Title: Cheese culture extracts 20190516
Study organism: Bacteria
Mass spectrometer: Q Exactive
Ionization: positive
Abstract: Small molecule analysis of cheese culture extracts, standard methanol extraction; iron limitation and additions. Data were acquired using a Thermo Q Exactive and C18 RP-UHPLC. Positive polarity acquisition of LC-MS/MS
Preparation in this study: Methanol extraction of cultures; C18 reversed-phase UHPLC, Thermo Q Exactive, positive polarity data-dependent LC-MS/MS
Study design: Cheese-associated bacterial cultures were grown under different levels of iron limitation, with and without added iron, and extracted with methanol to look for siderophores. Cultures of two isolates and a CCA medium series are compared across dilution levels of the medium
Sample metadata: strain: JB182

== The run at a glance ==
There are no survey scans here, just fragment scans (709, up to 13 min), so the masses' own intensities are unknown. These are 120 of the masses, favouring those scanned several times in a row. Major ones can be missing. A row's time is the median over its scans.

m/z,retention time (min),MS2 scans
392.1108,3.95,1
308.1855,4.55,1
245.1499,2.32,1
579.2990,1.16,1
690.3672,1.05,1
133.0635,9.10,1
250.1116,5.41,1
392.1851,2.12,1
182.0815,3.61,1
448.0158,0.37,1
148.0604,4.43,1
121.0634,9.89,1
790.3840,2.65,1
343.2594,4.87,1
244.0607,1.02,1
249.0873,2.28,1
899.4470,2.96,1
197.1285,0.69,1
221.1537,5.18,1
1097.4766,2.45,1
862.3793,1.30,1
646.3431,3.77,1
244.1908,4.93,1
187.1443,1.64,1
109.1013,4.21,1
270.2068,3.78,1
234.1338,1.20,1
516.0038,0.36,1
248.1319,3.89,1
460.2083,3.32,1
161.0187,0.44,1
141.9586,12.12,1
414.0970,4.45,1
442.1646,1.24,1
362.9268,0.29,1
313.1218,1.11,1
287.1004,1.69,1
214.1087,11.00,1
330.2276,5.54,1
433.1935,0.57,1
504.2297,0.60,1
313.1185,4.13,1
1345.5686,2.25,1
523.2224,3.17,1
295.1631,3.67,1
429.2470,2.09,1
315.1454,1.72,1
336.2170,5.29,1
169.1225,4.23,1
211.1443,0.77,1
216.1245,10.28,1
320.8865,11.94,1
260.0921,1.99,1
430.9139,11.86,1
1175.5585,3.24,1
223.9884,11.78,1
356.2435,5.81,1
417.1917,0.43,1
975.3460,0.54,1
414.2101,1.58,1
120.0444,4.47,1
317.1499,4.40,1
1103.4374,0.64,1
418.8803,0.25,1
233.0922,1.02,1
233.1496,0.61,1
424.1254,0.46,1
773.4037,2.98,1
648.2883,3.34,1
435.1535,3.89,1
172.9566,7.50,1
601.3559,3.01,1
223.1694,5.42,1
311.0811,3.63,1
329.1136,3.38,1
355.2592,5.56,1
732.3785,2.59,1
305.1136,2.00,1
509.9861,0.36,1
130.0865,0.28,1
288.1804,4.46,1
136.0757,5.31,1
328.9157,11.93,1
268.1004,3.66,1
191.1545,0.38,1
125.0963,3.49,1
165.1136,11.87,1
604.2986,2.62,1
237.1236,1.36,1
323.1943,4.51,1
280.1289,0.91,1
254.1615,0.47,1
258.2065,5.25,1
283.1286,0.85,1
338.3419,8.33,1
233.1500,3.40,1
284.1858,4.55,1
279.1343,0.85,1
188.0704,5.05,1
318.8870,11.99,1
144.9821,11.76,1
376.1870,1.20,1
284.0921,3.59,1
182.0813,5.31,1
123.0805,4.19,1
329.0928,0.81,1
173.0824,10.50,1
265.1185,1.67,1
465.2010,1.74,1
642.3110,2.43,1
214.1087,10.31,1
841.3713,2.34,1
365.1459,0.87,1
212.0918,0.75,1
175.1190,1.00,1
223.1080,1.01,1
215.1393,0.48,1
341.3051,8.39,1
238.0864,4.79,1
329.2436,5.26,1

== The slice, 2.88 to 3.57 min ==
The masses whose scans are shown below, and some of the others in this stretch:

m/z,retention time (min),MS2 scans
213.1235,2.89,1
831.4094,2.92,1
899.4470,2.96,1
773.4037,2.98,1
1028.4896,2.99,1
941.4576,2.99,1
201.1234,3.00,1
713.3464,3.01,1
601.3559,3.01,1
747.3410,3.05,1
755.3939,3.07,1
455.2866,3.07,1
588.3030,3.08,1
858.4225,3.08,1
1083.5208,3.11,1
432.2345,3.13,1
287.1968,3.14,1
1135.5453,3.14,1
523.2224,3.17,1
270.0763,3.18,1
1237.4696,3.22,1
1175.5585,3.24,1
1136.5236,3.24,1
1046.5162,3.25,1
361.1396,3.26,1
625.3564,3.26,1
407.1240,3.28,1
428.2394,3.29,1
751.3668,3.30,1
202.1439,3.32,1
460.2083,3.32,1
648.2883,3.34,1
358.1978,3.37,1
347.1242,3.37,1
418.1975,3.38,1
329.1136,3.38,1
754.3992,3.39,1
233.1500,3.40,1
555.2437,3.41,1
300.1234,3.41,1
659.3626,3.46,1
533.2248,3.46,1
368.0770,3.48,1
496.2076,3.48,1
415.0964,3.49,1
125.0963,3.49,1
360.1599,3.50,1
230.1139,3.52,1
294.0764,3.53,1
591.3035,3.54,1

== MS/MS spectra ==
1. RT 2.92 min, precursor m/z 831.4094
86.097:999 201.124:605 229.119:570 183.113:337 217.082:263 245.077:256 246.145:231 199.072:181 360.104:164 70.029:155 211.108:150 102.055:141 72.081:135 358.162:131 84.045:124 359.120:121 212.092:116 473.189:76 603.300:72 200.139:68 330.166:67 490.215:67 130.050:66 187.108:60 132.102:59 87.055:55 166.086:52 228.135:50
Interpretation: Low-mass fragments fit 132.102 C6H14NO2+, 130.050 C5H8NO3+, 102.055 C4H8NO2+, 87.055 C3H7N2O+, 86.097 C5H12N+, 84.045 C4H6NO+, 72.081 C4H10N+, 70.029 C3H4NO+.

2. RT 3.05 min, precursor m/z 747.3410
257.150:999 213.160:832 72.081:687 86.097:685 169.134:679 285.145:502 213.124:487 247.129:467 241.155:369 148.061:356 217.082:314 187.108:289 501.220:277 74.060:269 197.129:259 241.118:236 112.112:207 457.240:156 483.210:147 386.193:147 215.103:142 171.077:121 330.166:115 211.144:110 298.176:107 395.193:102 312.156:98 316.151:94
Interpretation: Formula candidates: C30H55N2O19+ 0.19. Low-mass fragments fit 171.077 C7H11N2O3+, 169.134 C9H17N2O+, 148.061 C5H10NO4+, 112.112 C7H14N+, 86.097 C5H12N+, 74.060 C3H8NO+, 72.081 C4H10N+.

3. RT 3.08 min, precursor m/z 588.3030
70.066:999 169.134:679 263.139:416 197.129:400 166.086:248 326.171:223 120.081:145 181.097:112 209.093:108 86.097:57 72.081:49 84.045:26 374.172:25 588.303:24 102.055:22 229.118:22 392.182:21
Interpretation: Tentatively CC(C)C(NC(=O)C1CCCN1)C(=O)NC(CCC(=O)O)C(=O)N1CCCC1C(=O)NC(Cc1ccccc1)C(=O)O or a related isomer (C29H41N5O8, [M+H]+).
Fragment ions:
- m/z 70.066 C4H8N+
- m/z 72.081 C4H10N+
- m/z 86.097 C5H12N+
- m/z 120.081 C8H10N+
- m/z 166.086 C9H12NO2+
- m/z 169.134 C9H17N2O+
- m/z 181.097 C9H13N2O2+
- m/z 197.129 C10H17N2O2+
- m/z 209.093 C10H13N2O3+
- m/z 263.139 C14H19N2O3+
- m/z 326.171 C15H24N3O5+
- m/z 588.303 C29H42N5O8+ (precursor)
Structure candidates for C29H41N5O8 [M+H]+, most likely first:
- 39% CC(C)C(NC(=O)C1CCCN1)C(=O)NC(CCC(=O)O)C(=O)N1CCCC1C(=O)NC(Cc1ccccc1)C(=O)O
- 6% CC(C)C(N)C(=O)N1CCCC1C(=O)NC(CCC(=O)O)C(=O)N1CCCC1C(=O)NC(Cc1ccccc1)C(=O)O (in silico)
- 55% not listed

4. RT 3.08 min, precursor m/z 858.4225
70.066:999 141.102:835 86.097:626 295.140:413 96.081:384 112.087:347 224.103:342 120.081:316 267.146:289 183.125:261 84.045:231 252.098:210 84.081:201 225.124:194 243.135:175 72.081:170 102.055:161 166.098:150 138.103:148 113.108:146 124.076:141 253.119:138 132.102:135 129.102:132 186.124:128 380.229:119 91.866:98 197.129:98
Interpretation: Low-mass fragments fit 166.098 C8H12N3O+, 141.102 C7H13N2O+, 138.103 C7H12N3+, 132.102 C6H14NO2+, 129.102 C6H13N2O+, 124.076 C7H10NO+, 120.081 C8H10N+, 113.108 C6H13N2+, 112.087 C5H10N3+, 102.055 C4H8NO2+, 96.081 C6H10N+, 86.097 C5H12N+, 84.081 C5H10N+, 84.045 C4H6NO+, 72.081 C4H10N+, 70.066 C4H8N+.

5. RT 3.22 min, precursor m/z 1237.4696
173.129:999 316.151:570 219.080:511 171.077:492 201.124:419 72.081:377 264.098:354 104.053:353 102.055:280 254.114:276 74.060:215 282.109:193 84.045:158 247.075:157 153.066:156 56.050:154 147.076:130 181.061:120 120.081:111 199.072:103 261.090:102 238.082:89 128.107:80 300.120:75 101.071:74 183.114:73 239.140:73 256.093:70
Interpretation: Low-mass fragments fit 173.129 C8H17N2O2+, 171.077 C7H11N2O3+, 153.066 C7H9N2O2+, 147.076 C5H11N2O3+, 128.107 C7H14NO+, 120.081 C8H10N+, 102.055 C4H8NO2+, 101.071 C4H9N2O+, 84.045 C4H6NO+, 74.060 C3H8NO+, 72.081 C4H10N+, 56.050 C3H6N+.

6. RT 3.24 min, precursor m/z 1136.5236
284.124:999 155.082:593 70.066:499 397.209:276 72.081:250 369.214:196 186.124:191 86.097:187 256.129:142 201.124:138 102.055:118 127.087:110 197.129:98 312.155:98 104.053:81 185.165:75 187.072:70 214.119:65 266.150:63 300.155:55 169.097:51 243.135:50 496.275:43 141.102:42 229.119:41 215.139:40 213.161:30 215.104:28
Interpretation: Low-mass fragments fit 169.097 C8H13N2O2+, 155.082 C7H11N2O2+, 127.087 C6H11N2O+, 102.055 C4H8NO2+, 86.097 C5H12N+, 72.081 C4H10N+, 70.066 C4H8N+.

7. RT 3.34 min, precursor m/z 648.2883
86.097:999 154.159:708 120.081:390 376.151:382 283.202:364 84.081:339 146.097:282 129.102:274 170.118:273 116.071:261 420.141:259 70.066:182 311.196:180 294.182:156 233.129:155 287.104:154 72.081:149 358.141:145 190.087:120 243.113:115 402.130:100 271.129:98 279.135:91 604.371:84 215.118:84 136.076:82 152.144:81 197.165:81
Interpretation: Formula candidates: C33H43N3NaO9+ 0.20. Low-mass fragments fit 170.118 C9H16NO2+, 154.159 C10H20N+, 152.144 C10H18N+, 146.097 C10H12N+, 136.076 C8H10NO+, 129.102 C6H13N2O+, 120.081 C8H10N+, 116.071 C5H10NO2+, 86.097 C5H12N+, 84.081 C5H10N+, 72.081 C4H10N+, 70.066 C4H8N+.

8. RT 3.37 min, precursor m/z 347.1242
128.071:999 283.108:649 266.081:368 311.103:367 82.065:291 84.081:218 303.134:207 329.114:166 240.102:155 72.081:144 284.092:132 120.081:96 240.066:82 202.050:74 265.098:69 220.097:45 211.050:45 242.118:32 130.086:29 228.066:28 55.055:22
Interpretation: Likely formula C17H18N2O6 ([M+H]+, ion C17H19N2O6+).
Fragment ions:
- m/z 72.081 C4H10N+
- m/z 82.065 C5H8N+
- m/z 84.081 C5H10N+
- m/z 120.081 C8H10N+
- m/z 128.071 C6H10NO2+
- m/z 202.050 C11H8NO3+
- m/z 211.050 C12H7N2O2+
- m/z 220.097 C12H14NO3+
- m/z 240.066 C14H10NO3+
- m/z 240.102 C15H14NO2+
- m/z 265.098 C16H13N2O2+
- m/z 266.081 C16H12NO3+
- m/z 283.108 C16H15N2O3+ loss of CH2O2 + H2O
- m/z 284.092 C16H14NO4+ loss of CH5NO2
- m/z 303.134 C16H19N2O4+ loss of CO2
- m/z 311.103 C17H15N2O4+ loss of 2 H2O
- m/z 329.114 C17H17N2O5+ loss of H2O

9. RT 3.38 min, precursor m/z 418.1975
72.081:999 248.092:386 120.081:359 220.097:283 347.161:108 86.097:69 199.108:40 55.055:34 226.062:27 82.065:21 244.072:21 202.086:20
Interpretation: Ion formula C21H28N3O6+; adduct and structure open.
Fragment ions:
- m/z 72.081 C4H10N+
- m/z 86.097 C5H12N+
- m/z 120.081 C8H10N+
- m/z 199.108 C9H15N2O3+
- m/z 220.097 C12H14NO3+
- m/z 248.092 C13H14NO4+
- m/z 347.161 C18H23N2O5+ loss of C3H5NO

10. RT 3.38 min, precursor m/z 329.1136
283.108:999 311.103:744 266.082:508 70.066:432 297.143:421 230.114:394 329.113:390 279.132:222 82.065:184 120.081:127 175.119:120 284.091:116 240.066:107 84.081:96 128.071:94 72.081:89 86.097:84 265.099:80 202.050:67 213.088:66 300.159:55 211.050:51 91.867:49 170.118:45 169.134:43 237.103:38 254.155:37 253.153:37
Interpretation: Elutes with scan 8, and the two masses fit one molecule, C17H18N2O6, as [M+H]+ there and [M+H-H2O]+ here. The ion is then C17H17N2O5+.
Fragment ions:
- m/z 70.066 C4H8N+
- m/z 72.081 C4H10N+
- m/z 82.065 C5H8N+
- m/z 84.081 C5H10N+
- m/z 120.081 C8H10N+
- m/z 128.071 C6H10NO2+
- m/z 202.050 C11H8NO3+
- m/z 211.050 C12H7N2O2+
- m/z 213.088 C9H13N2O4+
- m/z 240.066 C14H10NO3+ loss of C3H7NO2
- m/z 266.082 C16H12NO3+ loss of CH5NO2
- m/z 283.108 C16H15N2O3+ loss of CH2O2
- m/z 284.091 C16H14NO4+ loss of CH3NO
- m/z 311.103 C17H15N2O4+ loss of H2O
- m/z 329.113 C17H17N2O5+ (precursor)

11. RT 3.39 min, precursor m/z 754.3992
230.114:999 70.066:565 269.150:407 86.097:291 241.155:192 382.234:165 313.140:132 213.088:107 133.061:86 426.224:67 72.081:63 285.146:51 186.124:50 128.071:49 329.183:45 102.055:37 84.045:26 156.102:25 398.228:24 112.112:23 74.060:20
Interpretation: Low-mass fragments fit 86.097 C5H12N+, 72.081 C4H10N+, 70.066 C4H8N+.

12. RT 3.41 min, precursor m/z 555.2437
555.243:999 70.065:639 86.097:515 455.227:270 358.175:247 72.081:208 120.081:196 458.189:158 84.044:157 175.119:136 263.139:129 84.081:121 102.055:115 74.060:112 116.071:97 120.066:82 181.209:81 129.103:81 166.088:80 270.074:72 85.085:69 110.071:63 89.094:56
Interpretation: Likely formula C26H36N4O8 ([M+Na]+, ion C26H36N4NaO8+). Likely class: Polypeptides. Another ion of the same compound would help confirm this.
Fragment ions:
- m/z 70.065 C4H8N+
- m/z 72.081 C4H10N+
- m/z 74.060 C3H8NO+
- m/z 84.044 C4H6NO+
- m/z 84.081 C5H10N+
- m/z 86.097 C5H12N+
- m/z 102.055 C4H8NO2+
- m/z 110.071 C5H8N3+
- m/z 116.071 C5H10NO2+
- m/z 120.066 C4H10NO3+
- m/z 120.081 C8H10N+
- m/z 129.103 C6H13N2O+
- m/z 175.119 C6H15N4O2+
- m/z 263.139 C14H19N2O3+
- m/z 270.074 C13H13NNaO4+
- m/z 358.175 C17H25N3NaO4+
- m/z 455.227 C22H32N4NaO5+
- m/z 458.189 C21H29N3NaO7+ loss of C5H7NO
- m/z 555.243 C26H36N4NaO8+ (precursor)

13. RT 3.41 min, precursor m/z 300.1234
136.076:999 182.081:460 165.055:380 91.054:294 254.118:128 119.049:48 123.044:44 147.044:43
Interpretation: Likely formula C17H17NO4 ([M+H]+, ion C17H18NO4+). Likely class: Carboxylic acids and derivatives.
Fragment ions:
- m/z 91.054 C7H7+
- m/z 119.049 C8H7O+
- m/z 123.044 C7H7O2+
- m/z 136.076 C8H10NO+
- m/z 147.044 C9H7O2+
- m/z 165.055 C9H9O3+
- m/z 182.081 C9H12NO3+
- m/z 254.118 C16H16NO2+ loss of CH2O2

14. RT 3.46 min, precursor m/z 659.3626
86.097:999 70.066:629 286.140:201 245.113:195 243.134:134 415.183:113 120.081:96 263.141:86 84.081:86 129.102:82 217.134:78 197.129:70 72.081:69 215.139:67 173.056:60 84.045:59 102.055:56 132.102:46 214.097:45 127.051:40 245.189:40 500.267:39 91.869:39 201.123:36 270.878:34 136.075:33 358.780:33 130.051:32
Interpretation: Best ion formula, uncertain: C29H51N6O11+. This spectrum alone may not be enough to confirm it.
Fragment ions:
- m/z 70.066 C4H8N+
- m/z 72.081 C4H10N+
- m/z 84.045 C4H6NO+
- m/z 84.081 C5H10N+
- m/z 86.097 C5H12N+
- m/z 102.055 C4H8NO2+
- m/z 120.081 C8H10N+
- m/z 129.102 C6H13N2O+
- m/z 132.102 C6H14NO2+
- m/z 173.056 C6H9N2O4+
- m/z 197.129 C10H17N2O2+
- m/z 214.097 C12H12N3O+
- m/z 215.139 C10H19N2O3+
- m/z 217.134 C13H17N2O+
- m/z 243.134 C11H19N2O4+
- m/z 245.113 C10H17N2O5+
- m/z 286.140 C12H20N3O5+
- m/z 415.183 C17H27N4O8+

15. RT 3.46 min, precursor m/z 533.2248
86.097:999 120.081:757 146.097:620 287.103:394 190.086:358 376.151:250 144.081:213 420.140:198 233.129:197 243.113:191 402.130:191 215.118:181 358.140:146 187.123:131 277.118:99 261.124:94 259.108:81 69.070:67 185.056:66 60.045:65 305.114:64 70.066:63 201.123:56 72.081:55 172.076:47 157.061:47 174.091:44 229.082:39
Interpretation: Formula candidates: C25H33N4O9+ 0.27. Low-mass fragments fit 146.097 C10H12N+, 144.081 C10H10N+, 120.081 C8H10N+, 86.097 C5H12N+, 72.081 C4H10N+, 70.066 C4H8N+, 69.070 C5H9+, 60.045 C2H6NO+.

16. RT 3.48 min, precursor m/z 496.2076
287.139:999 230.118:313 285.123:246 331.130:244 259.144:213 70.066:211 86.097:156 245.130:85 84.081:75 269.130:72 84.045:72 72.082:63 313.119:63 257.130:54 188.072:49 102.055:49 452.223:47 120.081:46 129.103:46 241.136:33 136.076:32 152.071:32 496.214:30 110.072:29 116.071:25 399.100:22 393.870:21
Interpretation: Low-mass fragments fit 86.097 C5H12N+, 84.081 C5H10N+, 84.045 C4H6NO+, 70.066 C4H8N+.

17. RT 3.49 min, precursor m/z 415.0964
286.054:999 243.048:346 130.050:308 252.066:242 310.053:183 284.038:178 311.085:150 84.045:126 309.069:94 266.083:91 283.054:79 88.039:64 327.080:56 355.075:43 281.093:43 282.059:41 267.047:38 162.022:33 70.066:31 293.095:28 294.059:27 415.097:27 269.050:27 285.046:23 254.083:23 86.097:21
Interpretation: Formula candidates: C20H19N2O6S+ 0.51. If right, neutral C20H18N2O6S, [M+H]+. Under C20H19N2O6S+: fragment formulas: 355.075 C18H15N2O4S+, 327.080 C17H15N2O3S+, 311.085 C17H15N2O2S+, 310.053 C17H12NO3S+, 309.069 C17H13N2O2S+, 286.054 C15H12NO3S+, 284.038 C15H10NO3S+, 283.054 C15H11N2O2S+, 282.059 C16H12NO2S+, 281.093 C16H13N2O3+, 252.066 C15H10NO3+, 243.048 C14H11O2S+, 130.050 C5H8NO3+, 88.039 C3H6NO2+, 84.045 C4H6NO+. Mass differences fit C5H7NO3 to 286.054.

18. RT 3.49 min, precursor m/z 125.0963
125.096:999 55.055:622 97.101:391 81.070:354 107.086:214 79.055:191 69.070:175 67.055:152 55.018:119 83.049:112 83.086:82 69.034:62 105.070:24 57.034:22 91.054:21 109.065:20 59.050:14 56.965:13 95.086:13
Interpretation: Ion formula C8H13O+; adduct and structure open.
Fragment ions:
- m/z 55.018 C3H3O+ loss of C5H10
- m/z 55.055 C4H7+ loss of C4H6O
- m/z 67.055 C5H7+ loss of C3H6O
- m/z 69.034 C4H5O+ loss of C4H8
- m/z 69.070 C5H9+ loss of C3H4O
- m/z 79.055 C6H7+ loss of C2H6O
- m/z 81.070 C6H9+ loss of C2H4O
- m/z 83.049 C5H7O+ loss of C3H6
- m/z 83.086 C6H11+ loss of C2H2O
- m/z 97.101 C7H13+ loss of CO
- m/z 107.086 C8H11+ loss of H2O
- m/z 125.096 C8H13O+ (precursor)

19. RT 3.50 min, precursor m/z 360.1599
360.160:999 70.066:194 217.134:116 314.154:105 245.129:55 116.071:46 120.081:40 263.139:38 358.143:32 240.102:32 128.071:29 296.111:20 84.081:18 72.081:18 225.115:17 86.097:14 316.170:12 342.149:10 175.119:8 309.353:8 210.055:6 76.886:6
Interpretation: Formula candidates: C15H26N3O5S+ 0.12. Mass differences fit CH2O2 to 314.154. Low-mass fragments fit 128.071 C6H10NO2+, 120.081 C8H10N+, 116.071 C5H10NO2+, 86.097 C5H12N+, 84.081 C5H10N+, 72.081 C4H10N+, 70.066 C4H8N+.

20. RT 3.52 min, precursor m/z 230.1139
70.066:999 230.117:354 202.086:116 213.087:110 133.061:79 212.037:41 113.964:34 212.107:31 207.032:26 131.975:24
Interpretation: Likely formula C9H15N3O4 ([M+H]+, ion C9H16N3O4+). This spectrum alone may not be enough to confirm it.
Fragment ions:
- m/z 70.066 C4H8N+
- m/z 133.061 C4H9N2O3+ loss of C5H7NO
- m/z 213.087 C9H13N2O4+ loss of NH3
- m/z 230.117 C9H16N3O4+ (precursor)
Structure candidates for C9H15N3O4 [M+H]+, most likely first:
- 48% prolylasparagine, NC(=O)CC(NC(=O)C1CCCN1)C(=O)O
- 52% not listed

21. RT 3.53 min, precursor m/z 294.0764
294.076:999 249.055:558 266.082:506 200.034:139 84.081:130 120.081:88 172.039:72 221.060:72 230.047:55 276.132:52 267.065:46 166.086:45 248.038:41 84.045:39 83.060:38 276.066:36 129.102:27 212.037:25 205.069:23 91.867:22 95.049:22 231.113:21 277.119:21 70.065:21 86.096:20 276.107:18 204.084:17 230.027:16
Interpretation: Best ion formula, uncertain: C17H12NO4+.
Fragment ions:
- m/z 172.039 C10H6NO2+
- m/z 200.034 C11H6NO3+ loss of C6H6O
- m/z 221.060 C15H9O2+ loss of C2H3NO2
- m/z 249.055 C16H9O3+ loss of CH3NO
- m/z 266.082 C16H12NO3+ loss of CO
- m/z 267.065 C16H11O4+ loss of HCN
- m/z 276.066 C17H10NO3+ loss of H2O
- m/z 294.076 C17H12NO4+ (precursor)
Structure candidates for C17H11NO4 [M+H]+, most likely first:
- 15% O=C1NC(c2ccc(O)cc2)c2c1oc1ccccc1c2=O
- 5% O=C1NC(c2cccc(O)c2)c2c1oc1ccccc1c2=O
- 80% not listed

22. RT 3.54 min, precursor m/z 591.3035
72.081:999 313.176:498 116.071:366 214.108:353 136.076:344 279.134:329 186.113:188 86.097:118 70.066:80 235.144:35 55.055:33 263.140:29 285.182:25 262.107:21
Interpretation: Ion formula C29H43N4O9+; adduct and structure open. Likely class: Carboxylic acids and derivatives.
Fragment ions:
- m/z 70.066 C4H8N+
- m/z 72.081 C4H10N+
- m/z 86.097 C5H12N+
- m/z 116.071 C5H10NO2+
- m/z 136.076 C8H10NO+
- m/z 186.113 C9H16NO3+
- m/z 214.108 C10H16NO4+
- m/z 279.134 C14H19N2O4+
- m/z 313.176 C15H25N2O5+

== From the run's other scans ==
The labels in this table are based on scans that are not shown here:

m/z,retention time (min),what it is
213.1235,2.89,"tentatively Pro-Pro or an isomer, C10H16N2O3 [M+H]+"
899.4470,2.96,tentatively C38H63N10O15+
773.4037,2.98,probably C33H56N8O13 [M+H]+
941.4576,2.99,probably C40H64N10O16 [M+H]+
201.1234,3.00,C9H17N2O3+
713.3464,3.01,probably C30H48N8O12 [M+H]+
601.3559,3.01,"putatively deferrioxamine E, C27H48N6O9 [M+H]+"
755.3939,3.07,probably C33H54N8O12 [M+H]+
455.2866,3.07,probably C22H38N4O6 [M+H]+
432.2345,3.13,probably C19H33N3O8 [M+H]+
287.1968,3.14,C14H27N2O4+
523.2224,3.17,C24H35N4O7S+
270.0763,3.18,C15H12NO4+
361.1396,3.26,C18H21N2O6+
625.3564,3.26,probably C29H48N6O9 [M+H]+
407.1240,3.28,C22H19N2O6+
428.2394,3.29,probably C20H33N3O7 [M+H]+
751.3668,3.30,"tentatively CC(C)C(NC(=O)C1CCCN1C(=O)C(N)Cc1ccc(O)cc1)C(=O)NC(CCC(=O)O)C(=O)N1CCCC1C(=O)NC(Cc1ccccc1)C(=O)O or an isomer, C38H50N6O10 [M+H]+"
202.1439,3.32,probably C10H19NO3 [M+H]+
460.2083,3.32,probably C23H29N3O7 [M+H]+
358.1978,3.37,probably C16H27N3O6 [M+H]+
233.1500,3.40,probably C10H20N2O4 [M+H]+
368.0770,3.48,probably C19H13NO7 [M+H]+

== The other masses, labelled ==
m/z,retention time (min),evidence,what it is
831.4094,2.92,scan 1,no label
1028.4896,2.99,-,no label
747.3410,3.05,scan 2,no label
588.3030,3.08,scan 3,"tentatively CC(C)C(NC(=O)C1CCCN1)C(=O)NC(CCC(=O)O)C(=O)N1CCCC1C(=O)NC(Cc1ccccc1)C(=O)O or an isomer, C29H41N5O8 [M+H]+"
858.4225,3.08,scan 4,no label
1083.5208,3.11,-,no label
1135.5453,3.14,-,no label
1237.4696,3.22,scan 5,no label
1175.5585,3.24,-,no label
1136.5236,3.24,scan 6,no label
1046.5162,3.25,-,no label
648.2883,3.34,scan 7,no label
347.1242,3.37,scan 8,probably C17H18N2O6 [M+H]+
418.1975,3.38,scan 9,C21H28N3O6+
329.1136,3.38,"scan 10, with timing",probably [M+H-H2O]+ of the molecule that gives 347.1242 (C17H18N2O6)
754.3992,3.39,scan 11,no label
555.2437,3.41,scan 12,probably C26H36N4O8 [M+Na]+
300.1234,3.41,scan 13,probably C17H17NO4 [M+H]+
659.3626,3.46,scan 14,tentatively C29H51N6O11+
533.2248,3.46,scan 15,no label
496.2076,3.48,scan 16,no label
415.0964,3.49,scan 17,no label
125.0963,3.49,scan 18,C8H13O+
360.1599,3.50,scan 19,no label
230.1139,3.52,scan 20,probably C9H15N3O4 [M+H]+
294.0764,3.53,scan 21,tentatively C17H12NO4+
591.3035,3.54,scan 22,C29H43N4O9+

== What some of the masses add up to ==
- At 3.37 min, 2 masses probably come from one molecule, C17H18N2O6: 347.1242 [M+H]+ and 329.1136 [M+H-H2O]+.